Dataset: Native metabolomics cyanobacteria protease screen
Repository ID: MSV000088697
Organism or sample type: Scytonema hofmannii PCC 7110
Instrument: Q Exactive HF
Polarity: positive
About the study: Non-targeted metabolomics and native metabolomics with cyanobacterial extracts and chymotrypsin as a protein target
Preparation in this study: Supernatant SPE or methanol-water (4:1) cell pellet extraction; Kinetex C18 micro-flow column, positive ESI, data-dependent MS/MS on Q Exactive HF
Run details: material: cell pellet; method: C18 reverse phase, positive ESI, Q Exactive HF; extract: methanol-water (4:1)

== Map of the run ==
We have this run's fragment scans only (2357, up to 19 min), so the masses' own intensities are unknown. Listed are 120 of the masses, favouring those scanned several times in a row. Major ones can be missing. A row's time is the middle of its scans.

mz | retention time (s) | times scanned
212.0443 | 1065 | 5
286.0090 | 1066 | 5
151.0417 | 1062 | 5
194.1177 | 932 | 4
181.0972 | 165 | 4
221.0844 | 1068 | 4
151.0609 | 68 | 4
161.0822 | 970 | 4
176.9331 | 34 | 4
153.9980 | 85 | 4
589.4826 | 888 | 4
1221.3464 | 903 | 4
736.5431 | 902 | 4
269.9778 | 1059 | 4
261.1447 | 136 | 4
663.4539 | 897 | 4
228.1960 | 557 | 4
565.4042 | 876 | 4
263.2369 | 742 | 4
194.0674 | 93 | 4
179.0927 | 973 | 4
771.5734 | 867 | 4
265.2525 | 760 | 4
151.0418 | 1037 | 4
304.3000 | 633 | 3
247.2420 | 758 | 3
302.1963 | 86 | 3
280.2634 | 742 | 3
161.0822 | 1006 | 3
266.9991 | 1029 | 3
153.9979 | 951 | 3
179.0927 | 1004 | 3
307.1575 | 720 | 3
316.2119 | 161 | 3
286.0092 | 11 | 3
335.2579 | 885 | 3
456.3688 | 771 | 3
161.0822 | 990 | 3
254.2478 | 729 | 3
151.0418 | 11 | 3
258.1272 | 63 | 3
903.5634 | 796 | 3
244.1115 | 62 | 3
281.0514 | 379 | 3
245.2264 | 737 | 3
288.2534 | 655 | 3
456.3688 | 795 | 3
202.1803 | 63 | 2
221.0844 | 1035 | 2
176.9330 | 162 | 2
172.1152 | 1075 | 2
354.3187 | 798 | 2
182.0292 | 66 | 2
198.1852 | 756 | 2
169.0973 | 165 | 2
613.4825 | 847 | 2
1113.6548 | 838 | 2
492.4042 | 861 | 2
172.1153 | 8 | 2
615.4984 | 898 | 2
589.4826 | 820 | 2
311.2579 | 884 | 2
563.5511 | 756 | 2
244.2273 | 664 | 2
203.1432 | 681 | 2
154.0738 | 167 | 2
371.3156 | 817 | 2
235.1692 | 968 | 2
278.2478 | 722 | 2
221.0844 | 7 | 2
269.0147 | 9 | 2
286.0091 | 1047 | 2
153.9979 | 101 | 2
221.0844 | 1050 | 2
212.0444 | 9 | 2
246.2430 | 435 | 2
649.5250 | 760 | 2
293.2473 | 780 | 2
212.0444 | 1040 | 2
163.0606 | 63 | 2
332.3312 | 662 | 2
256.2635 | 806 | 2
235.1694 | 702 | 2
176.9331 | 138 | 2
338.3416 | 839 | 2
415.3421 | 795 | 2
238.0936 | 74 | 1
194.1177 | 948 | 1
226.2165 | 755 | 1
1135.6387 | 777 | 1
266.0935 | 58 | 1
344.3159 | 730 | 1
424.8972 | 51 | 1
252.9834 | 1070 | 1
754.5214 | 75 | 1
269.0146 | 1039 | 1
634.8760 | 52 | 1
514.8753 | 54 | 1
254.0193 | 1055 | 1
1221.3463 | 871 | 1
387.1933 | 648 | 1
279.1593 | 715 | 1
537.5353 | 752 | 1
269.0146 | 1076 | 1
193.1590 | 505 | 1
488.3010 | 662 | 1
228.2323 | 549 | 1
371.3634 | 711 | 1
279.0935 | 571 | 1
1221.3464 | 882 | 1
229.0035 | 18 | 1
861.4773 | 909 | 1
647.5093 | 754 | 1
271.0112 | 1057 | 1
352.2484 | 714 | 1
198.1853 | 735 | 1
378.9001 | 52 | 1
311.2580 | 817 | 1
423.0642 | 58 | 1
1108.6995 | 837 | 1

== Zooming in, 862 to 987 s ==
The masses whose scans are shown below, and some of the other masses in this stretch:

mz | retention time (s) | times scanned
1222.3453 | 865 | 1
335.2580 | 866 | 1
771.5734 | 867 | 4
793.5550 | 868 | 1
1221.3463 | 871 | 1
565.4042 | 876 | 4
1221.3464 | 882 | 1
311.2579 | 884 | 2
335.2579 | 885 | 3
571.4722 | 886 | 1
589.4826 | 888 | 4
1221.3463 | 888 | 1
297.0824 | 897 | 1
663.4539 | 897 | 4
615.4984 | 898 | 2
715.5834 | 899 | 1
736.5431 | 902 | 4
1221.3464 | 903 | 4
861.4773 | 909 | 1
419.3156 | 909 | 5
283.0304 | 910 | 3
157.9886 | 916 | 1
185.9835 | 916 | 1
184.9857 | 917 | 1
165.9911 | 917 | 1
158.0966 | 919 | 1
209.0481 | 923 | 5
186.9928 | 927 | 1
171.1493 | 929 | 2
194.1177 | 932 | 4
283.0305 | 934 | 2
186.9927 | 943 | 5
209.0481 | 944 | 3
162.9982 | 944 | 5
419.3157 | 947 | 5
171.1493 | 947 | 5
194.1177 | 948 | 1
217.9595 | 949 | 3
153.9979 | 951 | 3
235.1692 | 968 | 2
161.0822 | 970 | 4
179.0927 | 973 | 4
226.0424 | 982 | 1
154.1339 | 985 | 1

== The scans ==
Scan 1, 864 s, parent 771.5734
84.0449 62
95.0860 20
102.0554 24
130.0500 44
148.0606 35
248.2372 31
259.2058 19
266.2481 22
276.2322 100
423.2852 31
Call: Likely formula C42H78N2O10 ([M+H]+, ion C42H79N2O10+).

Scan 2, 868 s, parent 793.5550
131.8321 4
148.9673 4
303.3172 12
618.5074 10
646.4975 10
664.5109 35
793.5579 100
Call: Elutes with scan 1, and the two masses fit one molecule, C42H78N2O10, as [M+H]+ there and [M+Na]+ here. The ion is then C42H78N2NaO10+.

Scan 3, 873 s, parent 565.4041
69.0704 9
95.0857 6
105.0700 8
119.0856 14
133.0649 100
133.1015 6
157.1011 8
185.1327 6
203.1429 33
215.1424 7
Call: Level 2: Canthaxanthin (Euglenanone) | C40H52O2 | [M+H]+ | CC(C=CC=C(C)C=CC1=C(C)C(=O)CCC1(C)C)=CC=CC=C(C)C=CC=C(C)C=CC1=C(C)C(=O)CCC1(C)C Regioisomers cannot be ruled out by MS2. Class: Prenol lipids.

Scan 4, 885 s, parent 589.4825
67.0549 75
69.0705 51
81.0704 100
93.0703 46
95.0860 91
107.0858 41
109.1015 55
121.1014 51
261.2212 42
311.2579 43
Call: Likely formula C37H64O5 ([M+H]+, ion C37H65O5+). Likely class: Glycerolipids.

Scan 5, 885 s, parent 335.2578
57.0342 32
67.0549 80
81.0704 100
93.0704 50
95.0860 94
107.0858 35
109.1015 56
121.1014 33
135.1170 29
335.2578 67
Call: Composition C21H35O3+; not identified further.

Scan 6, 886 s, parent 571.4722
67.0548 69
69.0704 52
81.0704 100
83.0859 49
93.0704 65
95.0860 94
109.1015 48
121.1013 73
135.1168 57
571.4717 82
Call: Comes out with scan 4, and together they fit one molecule, C37H64O5, as [M+H]+ there and [M+H-H2O]+ here. So this ion is probably C37H63O4+.

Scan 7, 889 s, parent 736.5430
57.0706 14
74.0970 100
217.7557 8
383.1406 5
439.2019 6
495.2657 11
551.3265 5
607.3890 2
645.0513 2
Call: Low-mass fragments fit 74.0970 C4H12N+, 57.0706 C4H9+. No formula scored well. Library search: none.

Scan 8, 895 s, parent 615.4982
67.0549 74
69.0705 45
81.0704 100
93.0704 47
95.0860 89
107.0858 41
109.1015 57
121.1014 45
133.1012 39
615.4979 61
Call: Likely formula C39H66O5 ([M+H]+, ion C39H67O5+). Likely class: Glycerolipids.

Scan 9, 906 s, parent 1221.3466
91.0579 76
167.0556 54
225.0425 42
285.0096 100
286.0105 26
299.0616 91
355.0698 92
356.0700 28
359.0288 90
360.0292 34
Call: Likely siloxane background ion.

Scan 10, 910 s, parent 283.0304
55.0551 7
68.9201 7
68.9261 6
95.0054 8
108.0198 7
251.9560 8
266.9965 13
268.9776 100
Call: Likely inorganic or metal-containing ion. This scan alone may not settle the call.

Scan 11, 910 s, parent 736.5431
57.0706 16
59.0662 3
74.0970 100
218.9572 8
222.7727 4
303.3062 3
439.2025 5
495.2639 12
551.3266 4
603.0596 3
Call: Low-mass fragments fit 74.0970 C4H12N+, 57.0706 C4H9+. No formula scored well. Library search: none.

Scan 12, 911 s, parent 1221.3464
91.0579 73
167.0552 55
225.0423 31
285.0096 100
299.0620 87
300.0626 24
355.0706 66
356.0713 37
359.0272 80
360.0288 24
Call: Likely siloxane background ion.

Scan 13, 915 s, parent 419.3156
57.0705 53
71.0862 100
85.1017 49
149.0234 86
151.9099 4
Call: Low-mass fragments fit 85.1017 C6H13+, 71.0862 C5H11+, 57.0705 C4H9+. Candidate ion formulas, none certain: C26H43O4+, score 0.90. The first would be C26H42O4 as [M+H]+. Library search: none.

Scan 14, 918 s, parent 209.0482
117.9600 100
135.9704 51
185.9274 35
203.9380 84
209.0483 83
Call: Likely inorganic or metal-containing ion. This scan alone may not settle the call.

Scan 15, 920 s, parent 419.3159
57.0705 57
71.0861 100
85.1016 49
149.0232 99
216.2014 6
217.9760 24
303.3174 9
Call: Low-mass fragments fit 85.1016 C6H13+, 71.0861 C5H11+, 57.0705 C4H9+. Candidate ion formulas, none certain: C26H43O4+, score 0.89. The first would be C26H42O4 as [M+H]+. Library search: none.

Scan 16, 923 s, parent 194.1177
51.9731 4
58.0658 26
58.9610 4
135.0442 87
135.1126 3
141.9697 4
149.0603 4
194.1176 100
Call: Precursor loses C3H9N to 135.0442. [M]+ of C11H16NO2; a weak lead is (4-carboxyphenyl)methyl-trimethylazanium, C[N+](C)(C)Cc1ccc(C(=O)O)cc1 or something close to it.
Ranked candidates for C11H16NO2 [M]+: (4-carboxyphenyl)methyl-trimethylazanium, C[N+](C)(C)Cc1ccc(C(=O)O)cc1, p=0.45; (3-carboxyphenyl)methyl-trimethylazanium, C[N+](C)(C)Cc1cccc(C(=O)O)c1, p=0.06; not listed, p=0.49

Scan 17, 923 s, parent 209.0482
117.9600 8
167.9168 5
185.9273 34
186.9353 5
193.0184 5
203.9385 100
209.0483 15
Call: Likely inorganic or metal-containing ion.

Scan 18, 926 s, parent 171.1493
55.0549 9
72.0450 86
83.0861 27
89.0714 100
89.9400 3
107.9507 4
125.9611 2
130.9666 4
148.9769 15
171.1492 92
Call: Likely formula C9H18N2O ([M+H]+, ion C9H19N2O+).
Ranked candidates for C9H18N2O [M+H]+: 3-Cyclohexyl-1,1-dimethylurea, CN(C)C(=O)NC1CCCCC1, p=0.28; not listed, p=0.72

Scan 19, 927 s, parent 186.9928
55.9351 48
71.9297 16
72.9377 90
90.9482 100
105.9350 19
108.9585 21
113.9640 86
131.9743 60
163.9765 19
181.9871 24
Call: Likely inorganic or metal-containing ion.

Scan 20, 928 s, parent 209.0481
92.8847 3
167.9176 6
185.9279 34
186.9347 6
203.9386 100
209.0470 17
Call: Likely inorganic or metal-containing ion. This scan alone may not settle the call.

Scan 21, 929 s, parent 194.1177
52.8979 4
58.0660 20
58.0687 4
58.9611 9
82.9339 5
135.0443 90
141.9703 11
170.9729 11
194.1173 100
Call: Precursor loses C3H9N to 135.0443. Likely formula C11H15NO2 ([M+H]+, ion C11H16NO2+). This scan alone may not settle the call.
Ranked candidates for C11H15NO2 [M+H]+: 1,3-Benzodioxolylbutanamine, CCC(N)Cc1ccc2c(c1)OCO2, p=0.08; CNC(C)Cc1cccc(C(=O)O)c1 (in silico), p=0.06; 3-[[ethyl(methyl)amino]methyl]benzoic acid, CCN(C)Cc1cccc(C(=O)O)c1, p=0.04; not listed, p=0.82

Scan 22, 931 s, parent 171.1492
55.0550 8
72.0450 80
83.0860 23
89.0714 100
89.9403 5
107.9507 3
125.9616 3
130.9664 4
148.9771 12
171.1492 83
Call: Likely formula C9H18N2O ([M+H]+, ion C9H19N2O+).
Ranked candidates for C9H18N2O [M+H]+: 3-Cyclohexyl-1,1-dimethylurea, CN(C)C(=O)NC1CCCCC1, p=0.28; not listed, p=0.72

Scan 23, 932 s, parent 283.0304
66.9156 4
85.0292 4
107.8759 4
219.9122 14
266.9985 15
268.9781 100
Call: Likely inorganic or metal-containing ion.

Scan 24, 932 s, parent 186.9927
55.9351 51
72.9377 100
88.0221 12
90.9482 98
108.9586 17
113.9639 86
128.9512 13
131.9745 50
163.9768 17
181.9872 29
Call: Likely inorganic or metal-containing ion.

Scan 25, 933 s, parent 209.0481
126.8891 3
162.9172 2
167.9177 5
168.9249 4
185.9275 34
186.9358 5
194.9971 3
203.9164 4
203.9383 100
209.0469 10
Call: Likely inorganic or metal-containing ion.

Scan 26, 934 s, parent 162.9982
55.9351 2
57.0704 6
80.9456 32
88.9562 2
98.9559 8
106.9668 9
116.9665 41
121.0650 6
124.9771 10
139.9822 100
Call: Likely inorganic or metal-containing ion.

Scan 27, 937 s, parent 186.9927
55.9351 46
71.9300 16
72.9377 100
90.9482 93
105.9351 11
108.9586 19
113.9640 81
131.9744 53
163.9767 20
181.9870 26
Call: Likely inorganic or metal-containing ion.

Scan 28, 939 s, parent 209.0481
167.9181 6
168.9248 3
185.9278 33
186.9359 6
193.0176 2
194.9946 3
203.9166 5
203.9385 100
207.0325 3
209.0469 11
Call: Likely inorganic or metal-containing ion.

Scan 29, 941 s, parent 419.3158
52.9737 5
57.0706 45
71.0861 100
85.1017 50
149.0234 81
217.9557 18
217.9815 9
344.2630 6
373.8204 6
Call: Low-mass fragments fit 85.1017 C6H13+, 71.0861 C5H11+, 57.0706 C4H9+. Candidate ion formulas, none certain: C26H43O4+, score 0.90. The first would be C26H42O4 as [M+H]+. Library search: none.

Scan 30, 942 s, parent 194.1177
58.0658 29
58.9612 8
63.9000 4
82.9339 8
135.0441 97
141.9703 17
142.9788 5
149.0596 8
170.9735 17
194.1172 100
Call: Precursor loses C3H9N to 135.0441. Tentatively (4-carboxyphenyl)methyl-trimethylazanium, C[N+](C)(C)Cc1ccc(C(=O)O)cc1 (C11H16NO2, [M]+). This scan alone may not settle the call.
Ranked candidates for C11H16NO2 [M]+: (4-carboxyphenyl)methyl-trimethylazanium, C[N+](C)(C)Cc1ccc(C(=O)O)cc1, p=0.53; (3-carboxyphenyl)methyl-trimethylazanium, C[N+](C)(C)Cc1cccc(C(=O)O)c1, p=0.06; not listed, p=0.41

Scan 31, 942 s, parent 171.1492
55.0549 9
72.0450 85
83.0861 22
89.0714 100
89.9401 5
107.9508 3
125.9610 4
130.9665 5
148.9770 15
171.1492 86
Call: Likely formula C9H18N2O ([M+H]+, ion C9H19N2O+).
Ranked candidates for C9H18N2O [M+H]+: 3-Cyclohexyl-1,1-dimethylurea, CN(C)C(=O)NC1CCCCC1, p=0.28; not listed, p=0.72

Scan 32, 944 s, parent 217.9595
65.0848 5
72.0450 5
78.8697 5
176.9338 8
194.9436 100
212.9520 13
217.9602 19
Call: Likely inorganic or metal-containing ion.

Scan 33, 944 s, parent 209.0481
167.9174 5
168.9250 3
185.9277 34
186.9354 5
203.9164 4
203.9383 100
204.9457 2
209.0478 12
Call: Likely inorganic or metal-containing ion.

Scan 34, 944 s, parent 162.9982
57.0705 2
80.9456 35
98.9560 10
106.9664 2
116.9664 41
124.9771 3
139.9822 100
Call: Likely inorganic or metal-containing ion.

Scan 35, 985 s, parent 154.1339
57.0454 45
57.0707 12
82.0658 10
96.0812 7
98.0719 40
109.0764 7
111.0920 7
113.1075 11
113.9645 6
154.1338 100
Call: Likely formula C8H15N3 ([M+H]+, ion C8H16N3+).

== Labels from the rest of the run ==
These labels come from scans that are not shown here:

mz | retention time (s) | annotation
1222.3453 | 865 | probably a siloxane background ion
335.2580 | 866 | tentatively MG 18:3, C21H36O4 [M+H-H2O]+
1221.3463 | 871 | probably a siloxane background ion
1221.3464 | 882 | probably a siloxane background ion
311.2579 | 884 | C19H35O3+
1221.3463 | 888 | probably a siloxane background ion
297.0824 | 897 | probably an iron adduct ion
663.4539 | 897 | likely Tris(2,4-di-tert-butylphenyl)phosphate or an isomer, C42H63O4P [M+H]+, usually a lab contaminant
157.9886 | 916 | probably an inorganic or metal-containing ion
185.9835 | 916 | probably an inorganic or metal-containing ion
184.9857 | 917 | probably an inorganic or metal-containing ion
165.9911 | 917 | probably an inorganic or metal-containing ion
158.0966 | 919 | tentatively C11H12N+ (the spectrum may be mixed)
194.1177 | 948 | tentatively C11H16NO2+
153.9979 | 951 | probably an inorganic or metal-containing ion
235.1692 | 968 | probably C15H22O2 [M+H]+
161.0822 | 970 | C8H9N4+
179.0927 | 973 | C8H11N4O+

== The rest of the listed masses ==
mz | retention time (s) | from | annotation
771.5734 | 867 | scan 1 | probably C42H78N2O10 [M+H]+
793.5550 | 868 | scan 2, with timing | probably [M+Na]+ of the molecule that gives 771.5734 (C42H78N2O10)
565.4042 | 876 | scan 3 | putatively Canthaxanthin (Euglenanone), C40H52O2 [M+H]+
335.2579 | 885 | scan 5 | C21H35O3+
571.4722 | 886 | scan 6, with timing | probably [M+H-H2O]+ of the molecule that gives 589.4826 (C37H64O5)
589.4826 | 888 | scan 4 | probably C37H64O5 [M+H]+
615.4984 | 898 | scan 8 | probably C39H66O5 [M+H]+
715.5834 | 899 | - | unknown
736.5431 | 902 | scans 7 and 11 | unknown
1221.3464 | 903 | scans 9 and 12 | probably a siloxane background ion
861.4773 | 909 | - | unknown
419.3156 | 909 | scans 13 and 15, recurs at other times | unknown (perhaps background, or a peak's tail)
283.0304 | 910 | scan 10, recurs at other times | probably an inorganic or metal-containing ion (perhaps background, or a peak's tail)
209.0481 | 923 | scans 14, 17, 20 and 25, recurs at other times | probably an inorganic or metal-containing ion (perhaps background, or a peak's tail)
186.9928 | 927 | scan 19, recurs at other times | probably an inorganic or metal-containing ion (perhaps background, or a peak's tail)
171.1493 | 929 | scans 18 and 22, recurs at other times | probably C9H18N2O [M+H]+ (perhaps background, or a peak's tail)
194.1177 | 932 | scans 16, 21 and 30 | tentatively (4-carboxyphenyl)methyl-trimethylazanium or an isomer, C11H16NO2 [M]+, usually a lab contaminant
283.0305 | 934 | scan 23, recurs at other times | probably an inorganic or metal-containing ion (perhaps background, or a peak's tail)
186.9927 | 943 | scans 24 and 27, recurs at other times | probably an inorganic or metal-containing ion (perhaps background, or a peak's tail)
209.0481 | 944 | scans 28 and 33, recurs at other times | probably an inorganic or metal-containing ion (perhaps background, or a peak's tail)
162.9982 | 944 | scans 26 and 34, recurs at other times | probably an inorganic or metal-containing ion (perhaps background, or a peak's tail)
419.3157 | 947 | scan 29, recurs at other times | unknown (perhaps background, or a peak's tail)
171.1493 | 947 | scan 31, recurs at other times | probably C9H18N2O [M+H]+ (perhaps background, or a peak's tail)
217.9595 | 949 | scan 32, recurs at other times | probably an inorganic or metal-containing ion (perhaps background, or a peak's tail)
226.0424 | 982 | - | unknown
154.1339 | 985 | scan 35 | probably C8H15N3 [M+H]+

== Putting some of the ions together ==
- At 867 s, 2 masses probably come from one molecule, C42H78N2O10: 771.5734 [M+H]+ and 793.5550 [M+Na]+.
- At 888 s, 2 masses probably come from one molecule, C37H64O5: 589.4826 [M+H]+ and 571.4722 [M+H-H2O]+.